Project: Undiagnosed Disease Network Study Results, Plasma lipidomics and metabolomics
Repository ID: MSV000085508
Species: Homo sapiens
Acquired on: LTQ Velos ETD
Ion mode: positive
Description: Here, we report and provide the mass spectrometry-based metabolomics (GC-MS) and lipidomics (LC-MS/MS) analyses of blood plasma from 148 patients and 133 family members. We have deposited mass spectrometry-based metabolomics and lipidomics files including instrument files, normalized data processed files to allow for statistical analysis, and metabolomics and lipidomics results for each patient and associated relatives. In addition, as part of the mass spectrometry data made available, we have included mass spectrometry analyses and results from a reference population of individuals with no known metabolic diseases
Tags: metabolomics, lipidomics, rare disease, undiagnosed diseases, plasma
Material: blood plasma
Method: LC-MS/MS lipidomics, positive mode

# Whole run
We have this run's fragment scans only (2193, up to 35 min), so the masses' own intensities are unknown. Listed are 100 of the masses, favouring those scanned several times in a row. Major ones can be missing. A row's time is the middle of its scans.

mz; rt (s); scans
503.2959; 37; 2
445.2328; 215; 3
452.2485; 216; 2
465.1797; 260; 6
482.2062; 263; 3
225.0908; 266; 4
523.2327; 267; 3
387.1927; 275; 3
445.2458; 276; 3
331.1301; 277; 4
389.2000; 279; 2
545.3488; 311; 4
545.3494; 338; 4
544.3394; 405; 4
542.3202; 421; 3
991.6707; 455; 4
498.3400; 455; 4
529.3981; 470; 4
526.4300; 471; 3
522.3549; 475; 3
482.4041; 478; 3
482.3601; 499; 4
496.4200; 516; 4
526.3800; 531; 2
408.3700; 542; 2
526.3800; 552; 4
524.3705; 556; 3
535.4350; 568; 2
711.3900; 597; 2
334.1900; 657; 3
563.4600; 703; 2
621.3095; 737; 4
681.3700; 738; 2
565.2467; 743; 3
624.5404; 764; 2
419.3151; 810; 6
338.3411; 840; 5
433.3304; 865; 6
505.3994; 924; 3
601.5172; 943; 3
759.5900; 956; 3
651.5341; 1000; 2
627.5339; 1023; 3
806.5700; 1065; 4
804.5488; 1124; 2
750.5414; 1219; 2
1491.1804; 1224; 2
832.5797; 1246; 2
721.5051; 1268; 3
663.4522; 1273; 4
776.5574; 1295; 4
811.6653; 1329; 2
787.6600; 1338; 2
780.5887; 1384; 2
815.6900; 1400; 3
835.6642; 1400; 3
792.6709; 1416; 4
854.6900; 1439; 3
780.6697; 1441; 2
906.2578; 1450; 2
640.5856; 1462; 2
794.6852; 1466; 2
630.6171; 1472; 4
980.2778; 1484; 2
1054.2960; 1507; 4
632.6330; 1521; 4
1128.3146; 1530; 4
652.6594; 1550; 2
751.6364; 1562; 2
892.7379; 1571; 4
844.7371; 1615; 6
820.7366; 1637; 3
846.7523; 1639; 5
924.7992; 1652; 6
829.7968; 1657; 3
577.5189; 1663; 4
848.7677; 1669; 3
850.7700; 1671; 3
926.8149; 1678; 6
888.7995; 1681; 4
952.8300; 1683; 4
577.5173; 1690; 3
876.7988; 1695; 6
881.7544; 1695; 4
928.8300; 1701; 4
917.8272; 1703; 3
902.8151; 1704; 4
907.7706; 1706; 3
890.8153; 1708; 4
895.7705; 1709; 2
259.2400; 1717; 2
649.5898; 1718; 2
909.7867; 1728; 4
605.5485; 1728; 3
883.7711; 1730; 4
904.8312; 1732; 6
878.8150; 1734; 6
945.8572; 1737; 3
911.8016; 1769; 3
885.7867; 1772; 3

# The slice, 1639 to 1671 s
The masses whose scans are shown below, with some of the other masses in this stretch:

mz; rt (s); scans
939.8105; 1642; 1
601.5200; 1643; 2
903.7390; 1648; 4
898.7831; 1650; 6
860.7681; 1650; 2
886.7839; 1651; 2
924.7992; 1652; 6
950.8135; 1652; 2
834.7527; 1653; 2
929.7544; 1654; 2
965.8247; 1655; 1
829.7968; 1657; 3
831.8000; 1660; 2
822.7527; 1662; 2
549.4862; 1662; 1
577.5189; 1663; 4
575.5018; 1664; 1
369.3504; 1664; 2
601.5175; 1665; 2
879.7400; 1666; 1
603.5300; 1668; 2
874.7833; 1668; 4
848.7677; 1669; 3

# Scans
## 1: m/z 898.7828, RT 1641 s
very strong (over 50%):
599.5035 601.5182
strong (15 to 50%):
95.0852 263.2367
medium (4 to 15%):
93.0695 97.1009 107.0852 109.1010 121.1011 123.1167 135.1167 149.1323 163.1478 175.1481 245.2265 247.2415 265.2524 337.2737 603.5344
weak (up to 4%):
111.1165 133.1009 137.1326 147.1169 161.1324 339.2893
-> [M+NH4]+ of TG 54:5, C57H100O6 (rule-based lipid annotation).
Assigned peaks:
- m/z 603.5344 C39H71O4+
- m/z 601.5182 C39H69O4+
- m/z 599.5035 C39H67O4+
- m/z 337.2737 C21H37O3+
- m/z 265.2524 C18H33O+
- m/z 263.2367 C18H31O+
- m/z 247.2415 C18H31+
- m/z 245.2265 C18H29+
- m/z 175.1481 C13H19+
- m/z 163.1478 C12H19+
- m/z 149.1323 C11H17+
- m/z 135.1167 C10H15+
- m/z 123.1167 C9H15+
- m/z 121.1011 C9H13+
- m/z 109.1010 C8H13+
- m/z 107.0852 C8H11+
- m/z 97.1009 C7H13+
- m/z 95.0852 C7H11+
- m/z 93.0695 C7H9+

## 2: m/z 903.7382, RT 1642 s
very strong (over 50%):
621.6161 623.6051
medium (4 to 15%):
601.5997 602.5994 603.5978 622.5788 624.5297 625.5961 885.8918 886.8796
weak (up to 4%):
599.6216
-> Appears at about the same time as scan 1, and the two masses fit one molecule, C57H100O6, as [M+NH4]+ there and [M+Na]+ here. So this ion is probably C57H100NaO6+.

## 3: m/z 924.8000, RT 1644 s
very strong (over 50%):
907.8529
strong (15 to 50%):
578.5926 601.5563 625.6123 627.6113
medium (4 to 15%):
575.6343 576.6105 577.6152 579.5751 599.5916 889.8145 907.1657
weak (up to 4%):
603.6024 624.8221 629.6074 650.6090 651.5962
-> Best ion formula, uncertain: C59H106NO6+. Much of the strong signal is not assigned to this ion.

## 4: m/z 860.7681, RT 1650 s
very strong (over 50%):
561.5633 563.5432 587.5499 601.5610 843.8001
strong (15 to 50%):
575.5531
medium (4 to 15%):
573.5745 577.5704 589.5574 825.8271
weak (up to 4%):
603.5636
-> Best ion formula, uncertain: C54H102NO6+.

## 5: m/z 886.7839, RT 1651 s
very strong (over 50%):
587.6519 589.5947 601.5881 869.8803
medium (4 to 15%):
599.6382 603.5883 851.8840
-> Best ion formula, uncertain: C56H104NO6+.

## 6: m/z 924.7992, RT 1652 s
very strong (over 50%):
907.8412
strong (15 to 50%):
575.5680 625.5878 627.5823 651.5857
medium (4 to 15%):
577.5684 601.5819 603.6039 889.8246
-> Best ion formula, uncertain: C59H106NO6+. Much of the strong signal is not assigned to this ion.

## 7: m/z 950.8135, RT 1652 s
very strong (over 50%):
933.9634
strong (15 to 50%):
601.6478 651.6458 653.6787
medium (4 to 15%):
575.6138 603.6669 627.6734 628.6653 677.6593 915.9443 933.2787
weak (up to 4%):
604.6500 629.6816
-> Best ion formula, uncertain: C61H108NO6+. A better scan would help confirm this. Much of the strong signal is not assigned to this ion.

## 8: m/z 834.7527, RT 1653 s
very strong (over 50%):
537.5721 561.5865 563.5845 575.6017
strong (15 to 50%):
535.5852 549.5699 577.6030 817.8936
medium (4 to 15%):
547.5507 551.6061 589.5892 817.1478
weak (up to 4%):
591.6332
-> Best ion formula, uncertain: C52H100NO6+. A better scan would help confirm this.

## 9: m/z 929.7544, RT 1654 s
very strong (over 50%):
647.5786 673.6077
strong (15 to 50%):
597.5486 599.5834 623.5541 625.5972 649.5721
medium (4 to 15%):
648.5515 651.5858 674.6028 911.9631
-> Ion formula C59H102NaO6+; adduct and structure open. A better scan would help confirm this.

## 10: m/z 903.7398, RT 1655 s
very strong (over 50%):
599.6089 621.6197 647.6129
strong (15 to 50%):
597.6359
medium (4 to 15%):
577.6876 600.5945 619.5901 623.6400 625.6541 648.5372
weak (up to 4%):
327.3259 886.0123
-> This mass peaks at the same time as that of scan 1, and the two masses fit one molecule, C57H100O6, as [M+NH4]+ there and [M+Na]+ here. The ion is then C57H100NaO6+.
Assigned peaks:
- m/z 647.6129 C46H79O+
- m/z 599.6089 C40H80NaO+

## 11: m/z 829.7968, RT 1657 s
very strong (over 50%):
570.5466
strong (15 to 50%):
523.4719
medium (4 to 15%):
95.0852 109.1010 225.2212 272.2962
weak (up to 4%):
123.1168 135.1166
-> By mass alone: 109.1010 C8H13+, 95.0852 C7H11+.

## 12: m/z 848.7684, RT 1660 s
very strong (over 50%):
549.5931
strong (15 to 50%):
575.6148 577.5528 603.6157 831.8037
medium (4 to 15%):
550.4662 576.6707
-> Best ion formula, uncertain: C53H102NO6+. A better scan would help confirm this.

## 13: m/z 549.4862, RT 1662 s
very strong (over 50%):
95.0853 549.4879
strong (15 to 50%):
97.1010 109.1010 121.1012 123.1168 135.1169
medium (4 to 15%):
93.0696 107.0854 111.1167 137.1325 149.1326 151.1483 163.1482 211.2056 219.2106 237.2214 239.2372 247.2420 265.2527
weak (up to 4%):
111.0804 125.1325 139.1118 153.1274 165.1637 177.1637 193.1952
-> Ion formula C35H65O4+; adduct and structure open. (p = 0.99).
Assigned peaks:
- m/z 549.4879 C35H65O4+ precursor
- m/z 265.2527 C18H33O+
- m/z 247.2420 C18H31+
- m/z 239.2372 C16H31O+
- m/z 237.2214 C16H29O+
- m/z 219.2106 C16H27+
- m/z 211.2056 C14H27O+
- m/z 165.1637 C12H21+
- m/z 163.1482 C12H19+
- m/z 153.1274 C10H17O+
- m/z 151.1483 C11H19+
- m/z 149.1326 C11H17+
- m/z 139.1118 C9H15O+
- m/z 137.1325 C10H17+
- m/z 135.1169 C10H15+
- m/z 123.1168 C9H15+
- m/z 121.1012 C9H13+
- m/z 111.1167 C8H15+
- m/z 109.1010 C8H13+
- m/z 107.0854 C8H11+
- m/z 97.1010 C7H13+
- m/z 95.0853 C7H11+
- m/z 93.0696 C7H9+

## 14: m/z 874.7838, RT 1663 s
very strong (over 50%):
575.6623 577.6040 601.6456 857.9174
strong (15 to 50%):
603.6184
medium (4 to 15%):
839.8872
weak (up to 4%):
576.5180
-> Best ion formula, uncertain: C55H104NO6+.

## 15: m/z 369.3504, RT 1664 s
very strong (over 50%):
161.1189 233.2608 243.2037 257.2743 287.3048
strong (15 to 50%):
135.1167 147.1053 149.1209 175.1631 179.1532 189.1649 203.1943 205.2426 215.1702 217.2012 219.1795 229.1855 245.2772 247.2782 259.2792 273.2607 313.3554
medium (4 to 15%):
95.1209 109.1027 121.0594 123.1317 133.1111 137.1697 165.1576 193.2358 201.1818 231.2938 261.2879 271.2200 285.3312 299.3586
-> Best ion formula, uncertain: C27H45+. A better scan would help confirm this. Much of the strong signal is not assigned to this ion.

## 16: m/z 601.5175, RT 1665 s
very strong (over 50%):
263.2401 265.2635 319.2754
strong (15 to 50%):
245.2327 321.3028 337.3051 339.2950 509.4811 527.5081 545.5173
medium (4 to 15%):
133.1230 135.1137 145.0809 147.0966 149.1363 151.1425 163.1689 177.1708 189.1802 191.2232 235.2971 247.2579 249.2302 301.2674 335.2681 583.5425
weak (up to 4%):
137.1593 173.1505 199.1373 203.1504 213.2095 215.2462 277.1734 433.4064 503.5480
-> Best ion formula, uncertain: C39H69O4+.

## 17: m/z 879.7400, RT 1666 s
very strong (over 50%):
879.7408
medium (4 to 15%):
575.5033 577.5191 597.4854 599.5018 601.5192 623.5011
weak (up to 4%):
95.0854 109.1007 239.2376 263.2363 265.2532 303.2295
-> Likely formula C55H100O6 ([M+Na]+, ion C55H100NaO6+). (p = 0.98). Likely class: Glycerolipids.
Assigned peaks:
- m/z 879.7408 C55H100NaO6+ precursor
- m/z 623.5011 C39H68NaO4+
- m/z 601.5192 C39H69O4+
- m/z 577.5191 C37H69O4+
- m/z 575.5033 C37H67O4+
- m/z 303.2295 C18H32NaO2+
- m/z 265.2532 C18H33O+
- m/z 263.2363 C18H31O+
- m/z 239.2376 C16H31O+
- m/z 109.1007 C8H13+
- m/z 95.0854 C7H11+

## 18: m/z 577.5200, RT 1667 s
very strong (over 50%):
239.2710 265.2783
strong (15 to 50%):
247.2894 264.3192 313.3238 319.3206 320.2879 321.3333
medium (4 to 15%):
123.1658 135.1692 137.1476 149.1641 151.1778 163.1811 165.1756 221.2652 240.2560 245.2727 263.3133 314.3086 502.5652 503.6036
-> Ion formula C37H69O4+; adduct and structure open. A better scan would help confirm this.

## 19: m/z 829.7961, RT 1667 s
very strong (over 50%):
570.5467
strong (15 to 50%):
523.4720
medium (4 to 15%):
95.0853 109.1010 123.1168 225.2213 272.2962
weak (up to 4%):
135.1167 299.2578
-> By mass alone: 109.1010 C8H13+, 95.0853 C7H11+.

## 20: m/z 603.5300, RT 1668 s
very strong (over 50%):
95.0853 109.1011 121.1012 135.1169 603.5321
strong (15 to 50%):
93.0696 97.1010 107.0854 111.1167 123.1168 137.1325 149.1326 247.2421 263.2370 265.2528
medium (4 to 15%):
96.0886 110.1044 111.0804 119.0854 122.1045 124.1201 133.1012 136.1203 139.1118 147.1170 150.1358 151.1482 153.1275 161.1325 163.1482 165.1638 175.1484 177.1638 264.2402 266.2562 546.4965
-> Ranked ion formulas (unconfirmed): C34H71N2O6+, score 0.73. If C34H71N2O6+: fragment formulas: 265.2528 C18H33O+, 263.2370 C18H31O+, 247.2421 C18H31+, 177.1638 C13H21+, 175.1484 C13H19+, 165.1638 C12H21+, 163.1482 C12H19+, 161.1325 C12H17+, 153.1275 C10H17O+, 151.1482 C11H19+, 149.1326 C11H17+, 147.1170 C11H15+, 139.1118 C9H15O+, 137.1325 C10H17+, 135.1169 C10H15+, 133.1012 C10H13+, 123.1168 C9H15+, 121.1012 C9H13+, 119.0854 C9H11+, 111.1167 C8H15+, 111.0804 C7H11O+, 109.1011 C8H13+, 107.0854 C8H11+, 97.1010 C7H13+, 95.0853 C7H11+, 93.0696 C7H9+.

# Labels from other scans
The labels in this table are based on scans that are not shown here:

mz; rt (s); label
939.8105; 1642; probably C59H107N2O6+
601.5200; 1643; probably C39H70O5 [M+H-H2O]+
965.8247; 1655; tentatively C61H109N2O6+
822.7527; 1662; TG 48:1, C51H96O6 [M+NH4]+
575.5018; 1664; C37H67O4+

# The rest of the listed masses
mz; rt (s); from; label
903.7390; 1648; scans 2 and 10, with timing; probably [M+Na]+ of the molecule that gives 898.7831 (TG 54:5)
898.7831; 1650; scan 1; TG 54:5, C57H100O6 [M+NH4]+
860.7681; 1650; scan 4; tentatively C54H102NO6+
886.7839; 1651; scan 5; tentatively C56H104NO6+
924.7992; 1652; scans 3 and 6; tentatively C59H106NO6+ (the spectrum may be mixed)
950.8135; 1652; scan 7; tentatively C61H108NO6+ (the spectrum may be mixed)
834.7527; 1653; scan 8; tentatively C52H100NO6+
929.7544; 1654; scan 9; probably C59H102NaO6+
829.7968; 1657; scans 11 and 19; unknown
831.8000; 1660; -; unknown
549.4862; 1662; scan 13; C35H65O4+
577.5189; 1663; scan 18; probably C37H69O4+
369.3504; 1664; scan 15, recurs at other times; tentatively C27H45+ (the spectrum may be mixed) (perhaps background, or a peak's tail)
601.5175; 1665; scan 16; tentatively C39H69O4+
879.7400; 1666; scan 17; probably C55H100O6 [M+Na]+
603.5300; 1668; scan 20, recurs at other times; unknown (perhaps background, or a peak's tail)
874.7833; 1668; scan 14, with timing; probably [M+NH4]+ of the molecule that gives 879.7400 (C55H100O6)
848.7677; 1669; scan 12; tentatively C53H102NO6+

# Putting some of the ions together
- At 1650 s, 2 masses probably come from one molecule, TG 54:5 (C57H100O6): 898.7831 [M+NH4]+ and 903.7390 [M+Na]+.
- At 1666 s, 2 masses probably come from one molecule, C55H100O6: 879.7400 [M+Na]+ and 874.7833 [M+NH4]+.